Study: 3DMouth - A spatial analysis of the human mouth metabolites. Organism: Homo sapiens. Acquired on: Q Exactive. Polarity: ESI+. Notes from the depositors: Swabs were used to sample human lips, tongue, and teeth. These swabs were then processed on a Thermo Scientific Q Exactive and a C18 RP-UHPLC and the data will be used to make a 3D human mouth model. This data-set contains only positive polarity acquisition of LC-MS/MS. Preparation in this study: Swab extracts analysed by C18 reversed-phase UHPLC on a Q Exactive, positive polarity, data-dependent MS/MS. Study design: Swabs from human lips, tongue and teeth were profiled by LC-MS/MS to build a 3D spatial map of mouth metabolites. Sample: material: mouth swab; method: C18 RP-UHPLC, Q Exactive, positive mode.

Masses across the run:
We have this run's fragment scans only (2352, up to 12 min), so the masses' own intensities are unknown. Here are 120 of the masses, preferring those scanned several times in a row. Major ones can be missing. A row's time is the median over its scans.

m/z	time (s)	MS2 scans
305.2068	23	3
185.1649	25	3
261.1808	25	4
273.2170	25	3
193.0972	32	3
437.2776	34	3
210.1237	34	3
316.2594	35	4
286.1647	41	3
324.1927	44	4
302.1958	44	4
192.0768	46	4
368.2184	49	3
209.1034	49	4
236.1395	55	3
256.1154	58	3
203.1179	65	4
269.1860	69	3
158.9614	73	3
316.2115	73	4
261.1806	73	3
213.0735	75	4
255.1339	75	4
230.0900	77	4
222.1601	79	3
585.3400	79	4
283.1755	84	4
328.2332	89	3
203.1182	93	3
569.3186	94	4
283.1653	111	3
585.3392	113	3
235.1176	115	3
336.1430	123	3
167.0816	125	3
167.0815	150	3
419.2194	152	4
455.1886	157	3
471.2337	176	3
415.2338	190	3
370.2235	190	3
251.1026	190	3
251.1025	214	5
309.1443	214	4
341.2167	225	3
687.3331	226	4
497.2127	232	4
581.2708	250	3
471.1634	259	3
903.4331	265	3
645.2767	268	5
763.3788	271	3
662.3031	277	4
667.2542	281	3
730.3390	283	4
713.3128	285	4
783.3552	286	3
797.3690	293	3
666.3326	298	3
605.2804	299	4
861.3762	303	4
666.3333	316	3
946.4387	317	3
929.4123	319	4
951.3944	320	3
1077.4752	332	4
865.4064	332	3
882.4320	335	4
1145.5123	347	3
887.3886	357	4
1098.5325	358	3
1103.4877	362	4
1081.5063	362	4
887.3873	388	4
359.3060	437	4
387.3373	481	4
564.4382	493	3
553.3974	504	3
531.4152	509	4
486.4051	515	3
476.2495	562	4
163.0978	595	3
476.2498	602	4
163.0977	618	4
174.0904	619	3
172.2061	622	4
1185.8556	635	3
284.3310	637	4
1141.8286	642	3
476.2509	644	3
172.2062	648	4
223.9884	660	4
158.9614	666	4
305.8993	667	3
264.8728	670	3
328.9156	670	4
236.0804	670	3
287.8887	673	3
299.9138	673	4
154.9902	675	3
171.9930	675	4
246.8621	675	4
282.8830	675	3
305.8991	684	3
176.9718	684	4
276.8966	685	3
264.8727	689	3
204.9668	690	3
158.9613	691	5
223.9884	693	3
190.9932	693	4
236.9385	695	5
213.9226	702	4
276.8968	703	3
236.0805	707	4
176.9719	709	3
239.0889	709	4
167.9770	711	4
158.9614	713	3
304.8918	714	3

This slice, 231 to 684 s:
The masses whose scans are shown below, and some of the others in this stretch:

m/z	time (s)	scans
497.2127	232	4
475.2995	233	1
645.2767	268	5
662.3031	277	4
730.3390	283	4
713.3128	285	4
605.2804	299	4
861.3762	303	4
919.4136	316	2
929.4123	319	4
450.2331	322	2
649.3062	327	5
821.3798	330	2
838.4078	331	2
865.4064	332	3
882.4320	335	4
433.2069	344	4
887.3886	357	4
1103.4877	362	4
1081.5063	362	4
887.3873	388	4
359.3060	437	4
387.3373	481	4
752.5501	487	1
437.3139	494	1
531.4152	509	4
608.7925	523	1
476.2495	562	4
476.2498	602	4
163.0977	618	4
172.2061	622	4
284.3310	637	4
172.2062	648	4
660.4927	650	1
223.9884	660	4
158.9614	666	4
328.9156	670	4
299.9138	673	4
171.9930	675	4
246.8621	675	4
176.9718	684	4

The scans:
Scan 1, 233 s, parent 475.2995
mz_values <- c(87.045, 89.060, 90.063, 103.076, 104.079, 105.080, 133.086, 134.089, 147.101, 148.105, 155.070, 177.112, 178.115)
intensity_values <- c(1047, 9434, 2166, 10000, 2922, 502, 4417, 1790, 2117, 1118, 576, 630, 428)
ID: Best ion formula, uncertain: C21H45O11+. The selected precursor is its M+2 isotope peak.

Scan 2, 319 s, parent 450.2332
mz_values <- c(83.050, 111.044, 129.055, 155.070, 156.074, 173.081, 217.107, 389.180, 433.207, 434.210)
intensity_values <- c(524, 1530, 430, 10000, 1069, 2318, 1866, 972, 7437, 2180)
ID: [M+NH4]+ of C20H32O10, probably 1,4,7,14,17,20-hexaoxacyclohexacosane-8,13,21,26-tetrone, O=C1CCCCC(=O)OCCOCCOC(=O)CCCCC(=O)OCCOCCO1. Class: Carboxylic acids and derivatives.
Peak assignments:
m/z 83.050 C5H7O+
m/z 111.044 C6H7O2+
m/z 129.055 C6H9O3+
m/z 217.107 C10H17O5+
m/z 389.180 C18H29O9+ loss of C2H7NO
m/z 433.207 C20H33O10+ loss of NH3
Chance of each structure for C20H32O10 [M+NH4]+:
0.74 1,4,7,14,17,20-hexaoxacyclohexacosane-8,13,21,26-tetrone, O=C1CCCCC(=O)OCCOCCOC(=O)CCCCC(=O)OCCOCCO1
0.26 not listed

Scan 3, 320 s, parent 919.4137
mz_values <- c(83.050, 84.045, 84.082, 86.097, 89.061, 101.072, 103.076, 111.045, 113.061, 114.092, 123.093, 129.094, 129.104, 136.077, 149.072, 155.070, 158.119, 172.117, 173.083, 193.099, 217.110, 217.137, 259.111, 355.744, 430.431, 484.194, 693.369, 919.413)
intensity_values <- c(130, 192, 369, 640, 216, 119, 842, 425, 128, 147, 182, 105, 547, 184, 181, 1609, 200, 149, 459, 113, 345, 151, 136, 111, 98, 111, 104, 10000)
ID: Fragments with one fitting formula: 158.119 C8H16NO2+, 129.104 C6H13N2O+, 123.093 C7H11N2+, 101.072 C4H9N2O+, 89.061 C4H9O2+, 86.097 C5H12N+, 84.082 C5H10N+, 84.045 C4H6NO+. Possible markers: 86.097 (leucine or isoleucine immonium), 84.082 (lysine or pipecolate immonium).

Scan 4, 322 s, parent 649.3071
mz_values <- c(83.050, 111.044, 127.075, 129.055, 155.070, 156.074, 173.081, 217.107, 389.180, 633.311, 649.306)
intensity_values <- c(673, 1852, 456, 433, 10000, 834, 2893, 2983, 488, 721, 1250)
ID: Best ion formula, uncertain: C30H49O15+.
Peak assignments:
m/z 83.050 C5H7O+
m/z 111.044 C6H7O2+
m/z 127.075 C7H11O2+
m/z 129.055 C6H9O3+
m/z 217.107 C10H17O5+
m/z 389.180 C18H29O9+
m/z 649.306 C30H49O15+ (precursor)
Chance of each structure for C30H48O15 [M+H]+:
0.22 O=C1CCCCC(=O)OCCOCCOC(=O)CCCCC(=O)OCCOCCOC(=O)CCCCC(=O)OCCOCCO1 (in silico)
0.78 not listed

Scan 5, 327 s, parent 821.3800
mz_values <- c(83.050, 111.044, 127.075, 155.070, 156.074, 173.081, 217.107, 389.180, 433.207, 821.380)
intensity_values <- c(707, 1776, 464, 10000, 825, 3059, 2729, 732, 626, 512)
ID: Best ion formula, uncertain: C38H61O19+.
Peak assignments:
m/z 83.050 C5H7O+
m/z 111.044 C6H7O2+
m/z 127.075 C7H11O2+
m/z 217.107 C10H17O5+
m/z 389.180 C18H29O9+
m/z 821.380 C38H61O19+ (precursor)
Chance of each structure for C38H60O19 [M+H]+:
0.18 O=C1CCCCC(=O)OCCOCCOC(=O)CCCCC(=O)OCCOC(=O)CCCCC(=O)OCCOCCOC(=O)CCCCC(=O)OCCOCCO1 (in silico)
0.82 not listed

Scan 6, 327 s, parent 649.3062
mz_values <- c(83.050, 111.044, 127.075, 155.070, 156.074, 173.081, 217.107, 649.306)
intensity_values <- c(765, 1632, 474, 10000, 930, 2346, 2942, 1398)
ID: Best ion formula, uncertain: C30H49O15+.
Peak assignments:
m/z 83.050 C5H7O+
m/z 111.044 C6H7O2+
m/z 127.075 C7H11O2+
m/z 217.107 C10H17O5+
m/z 649.306 C30H49O15+ (precursor)
Chance of each structure for C30H48O15 [M+H]+:
0.22 O=C1CCCCC(=O)OCCOCCOC(=O)CCCCC(=O)OCCOCCOC(=O)CCCCC(=O)OCCOCCO1 (in silico)
0.78 not listed

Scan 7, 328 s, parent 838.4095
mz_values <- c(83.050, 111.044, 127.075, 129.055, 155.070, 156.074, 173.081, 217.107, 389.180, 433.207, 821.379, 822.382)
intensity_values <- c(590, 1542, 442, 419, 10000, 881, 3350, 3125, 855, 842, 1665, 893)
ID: Ion C38H64NO19+, likely [M+NH4]+ of C38H60O19; structure open.
Peak assignments:
m/z 83.050 C5H7O+
m/z 111.044 C6H7O2+
m/z 127.075 C7H11O2+
m/z 129.055 C6H9O3+
m/z 217.107 C10H17O5+
m/z 389.180 C18H29O9+
m/z 821.379 C38H61O19+ loss of NH3
m/z 822.382 C37H60NO19+ loss of CH4

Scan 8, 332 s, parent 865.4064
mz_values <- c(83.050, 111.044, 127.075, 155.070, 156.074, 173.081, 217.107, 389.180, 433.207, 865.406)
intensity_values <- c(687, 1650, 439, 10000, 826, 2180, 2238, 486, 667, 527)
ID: Best ion formula, uncertain: C40H65O20+.
Peak assignments:
m/z 83.050 C5H7O+
m/z 111.044 C6H7O2+
m/z 127.075 C7H11O2+
m/z 217.107 C10H17O5+
m/z 389.180 C18H29O9+
m/z 433.207 C20H33O10+
m/z 865.406 C40H65O20+ (precursor)

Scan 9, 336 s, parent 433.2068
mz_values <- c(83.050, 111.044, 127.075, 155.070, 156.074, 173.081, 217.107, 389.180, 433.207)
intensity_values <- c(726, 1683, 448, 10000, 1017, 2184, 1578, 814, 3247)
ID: Tentatively 1,4,7,14,17,20-hexaoxacyclohexacosane-8,13,21,26-tetrone, O=C1CCCCC(=O)OCCOCCOC(=O)CCCCC(=O)OCCOCCO1 (C20H32O10, [M+H]+). Class: Carboxylic acids and derivatives.
Peak assignments:
m/z 83.050 C5H7O+
m/z 111.044 C6H7O2+
m/z 127.075 C7H11O2+
m/z 217.107 C10H17O5+
m/z 389.180 C18H29O9+ loss of C2H4O
m/z 433.207 C20H33O10+ (precursor)
Chance of each structure for C20H32O10 [M+H]+:
0.67 1,4,7,14,17,20-hexaoxacyclohexacosane-8,13,21,26-tetrone, O=C1CCCCC(=O)OCCOCCOC(=O)CCCCC(=O)OCCOCCO1
0.33 not listed

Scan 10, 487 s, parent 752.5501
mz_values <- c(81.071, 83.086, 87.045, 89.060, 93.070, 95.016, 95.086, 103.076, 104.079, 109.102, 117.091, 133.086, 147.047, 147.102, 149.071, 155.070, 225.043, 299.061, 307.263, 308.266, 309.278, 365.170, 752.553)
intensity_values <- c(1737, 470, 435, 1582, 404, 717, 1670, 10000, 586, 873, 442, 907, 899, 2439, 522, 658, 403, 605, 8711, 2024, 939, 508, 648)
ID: Fragments with one fitting formula: 95.086 C7H11+, 89.060 C4H9O2+, 81.071 C6H9+. Possible markers: 89.060 (polyethylene glycol unit).

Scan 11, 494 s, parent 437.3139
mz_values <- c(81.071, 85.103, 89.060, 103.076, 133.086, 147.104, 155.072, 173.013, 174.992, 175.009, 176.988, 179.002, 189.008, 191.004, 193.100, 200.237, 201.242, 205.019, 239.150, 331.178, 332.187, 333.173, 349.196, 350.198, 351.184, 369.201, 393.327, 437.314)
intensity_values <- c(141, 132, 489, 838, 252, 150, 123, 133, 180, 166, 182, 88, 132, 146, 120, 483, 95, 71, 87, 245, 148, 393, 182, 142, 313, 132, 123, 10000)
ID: Ion C26H42N2NaO2+, likely [M+Na]+ of C26H42N2O2; structure open. Class: Benzene and substituted derivatives. This ion alone may not settle the call.
Peak assignments:
m/z 81.071 C6H9+
m/z 85.103 C6H13+
m/z 103.076 C5H11O2+
m/z 200.237 C13H30N+
m/z 239.150 C14H20N2Na+
m/z 393.327 C25H42N2Na+ loss of CO2
m/z 437.314 C26H42N2NaO2+ (precursor)

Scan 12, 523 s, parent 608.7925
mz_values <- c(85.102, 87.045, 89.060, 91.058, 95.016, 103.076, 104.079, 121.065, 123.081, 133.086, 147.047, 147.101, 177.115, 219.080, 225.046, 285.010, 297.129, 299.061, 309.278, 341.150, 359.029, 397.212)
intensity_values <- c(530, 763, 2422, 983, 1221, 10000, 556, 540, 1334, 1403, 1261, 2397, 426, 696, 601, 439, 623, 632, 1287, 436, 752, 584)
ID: Fragments with one fitting formula: 89.060 C4H9O2+, 87.045 C4H7O2+, 85.102 C6H13+. Possible markers: 89.060 (polyethylene glycol unit).

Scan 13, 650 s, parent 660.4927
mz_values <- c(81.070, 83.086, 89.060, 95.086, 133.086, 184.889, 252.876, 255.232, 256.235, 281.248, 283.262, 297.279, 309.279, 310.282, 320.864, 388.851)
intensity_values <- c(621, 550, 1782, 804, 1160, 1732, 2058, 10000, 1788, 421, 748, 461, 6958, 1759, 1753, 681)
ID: Best ion formula, uncertain: C32H70NO12+. The call may need more than this one scan.
Peak assignments:
m/z 81.070 C6H9+
m/z 83.086 C6H11+
m/z 89.060 C4H9O2+
m/z 95.086 C7H11+
m/z 133.086 C6H13O3+
m/z 255.232 C16H31O2+
m/z 281.248 C18H33O2+
m/z 283.262 C18H35O2+
m/z 297.279 C19H37O2+
m/z 309.279 C20H37O2+

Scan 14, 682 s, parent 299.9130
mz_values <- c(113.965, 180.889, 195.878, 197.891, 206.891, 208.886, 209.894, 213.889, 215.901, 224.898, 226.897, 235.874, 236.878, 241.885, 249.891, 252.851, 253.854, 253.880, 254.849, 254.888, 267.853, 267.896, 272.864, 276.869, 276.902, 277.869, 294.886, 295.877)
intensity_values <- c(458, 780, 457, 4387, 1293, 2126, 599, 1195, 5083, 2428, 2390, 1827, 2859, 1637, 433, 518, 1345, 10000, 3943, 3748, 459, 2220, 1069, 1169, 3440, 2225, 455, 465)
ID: Likely inorganic or metal-containing ion.

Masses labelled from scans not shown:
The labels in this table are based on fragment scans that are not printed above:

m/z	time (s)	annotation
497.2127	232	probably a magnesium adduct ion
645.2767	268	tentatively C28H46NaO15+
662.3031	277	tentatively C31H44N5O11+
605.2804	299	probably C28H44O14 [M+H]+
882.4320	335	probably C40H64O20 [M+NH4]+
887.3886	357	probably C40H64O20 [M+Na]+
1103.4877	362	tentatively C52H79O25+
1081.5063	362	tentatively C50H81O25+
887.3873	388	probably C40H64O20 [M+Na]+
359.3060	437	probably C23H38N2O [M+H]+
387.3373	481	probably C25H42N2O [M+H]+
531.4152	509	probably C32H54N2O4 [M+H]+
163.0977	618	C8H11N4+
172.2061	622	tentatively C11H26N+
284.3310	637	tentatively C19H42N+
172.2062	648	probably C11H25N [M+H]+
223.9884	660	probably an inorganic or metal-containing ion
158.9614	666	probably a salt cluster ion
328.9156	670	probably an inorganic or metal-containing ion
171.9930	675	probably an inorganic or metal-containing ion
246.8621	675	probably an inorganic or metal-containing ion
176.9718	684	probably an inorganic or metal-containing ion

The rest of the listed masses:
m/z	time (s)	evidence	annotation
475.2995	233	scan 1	perhaps an isotope peak of C21H45O11+
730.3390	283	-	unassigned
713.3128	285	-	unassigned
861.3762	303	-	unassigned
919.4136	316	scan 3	unassigned
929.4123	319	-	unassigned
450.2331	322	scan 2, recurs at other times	likely 1,4,7,14,17,20-hexaoxacyclohexacosane-8,13,21,26-tetrone, C20H32O10 [M+NH4]+, usually a lab contaminant (perhaps background, or a peak's tail)
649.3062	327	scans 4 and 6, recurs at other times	tentatively C30H49O15+ (perhaps background, or a peak's tail)
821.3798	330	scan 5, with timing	probably [M+H]+ of the molecule that gives 838.4078 (C38H60O19)
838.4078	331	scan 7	probably C38H60O19 [M+NH4]+
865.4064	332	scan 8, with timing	probably [M+H]+ of the molecule that gives 882.4320 (C40H64O20)
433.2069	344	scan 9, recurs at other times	tentatively 1,4,7,14,17,20-hexaoxacyclohexacosane-8,13,21,26-tetrone, C20H32O10 [M+H]+, usually a lab contaminant (perhaps background, or a peak's tail)
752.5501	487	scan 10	unassigned
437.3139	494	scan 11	probably C26H42N2O2 [M+Na]+
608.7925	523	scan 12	unassigned
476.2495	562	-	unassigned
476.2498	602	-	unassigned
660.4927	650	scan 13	tentatively C32H70NO12+
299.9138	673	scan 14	probably an inorganic or metal-containing ion

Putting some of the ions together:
- At 331 s, 2 masses probably come from one molecule, C38H60O19: 838.4078 [M+NH4]+ and 821.3798 [M+H]+.
- At 335 s, 2 masses probably come from one molecule, C40H64O20: 882.4320 [M+NH4]+ and 865.4064 [M+H]+.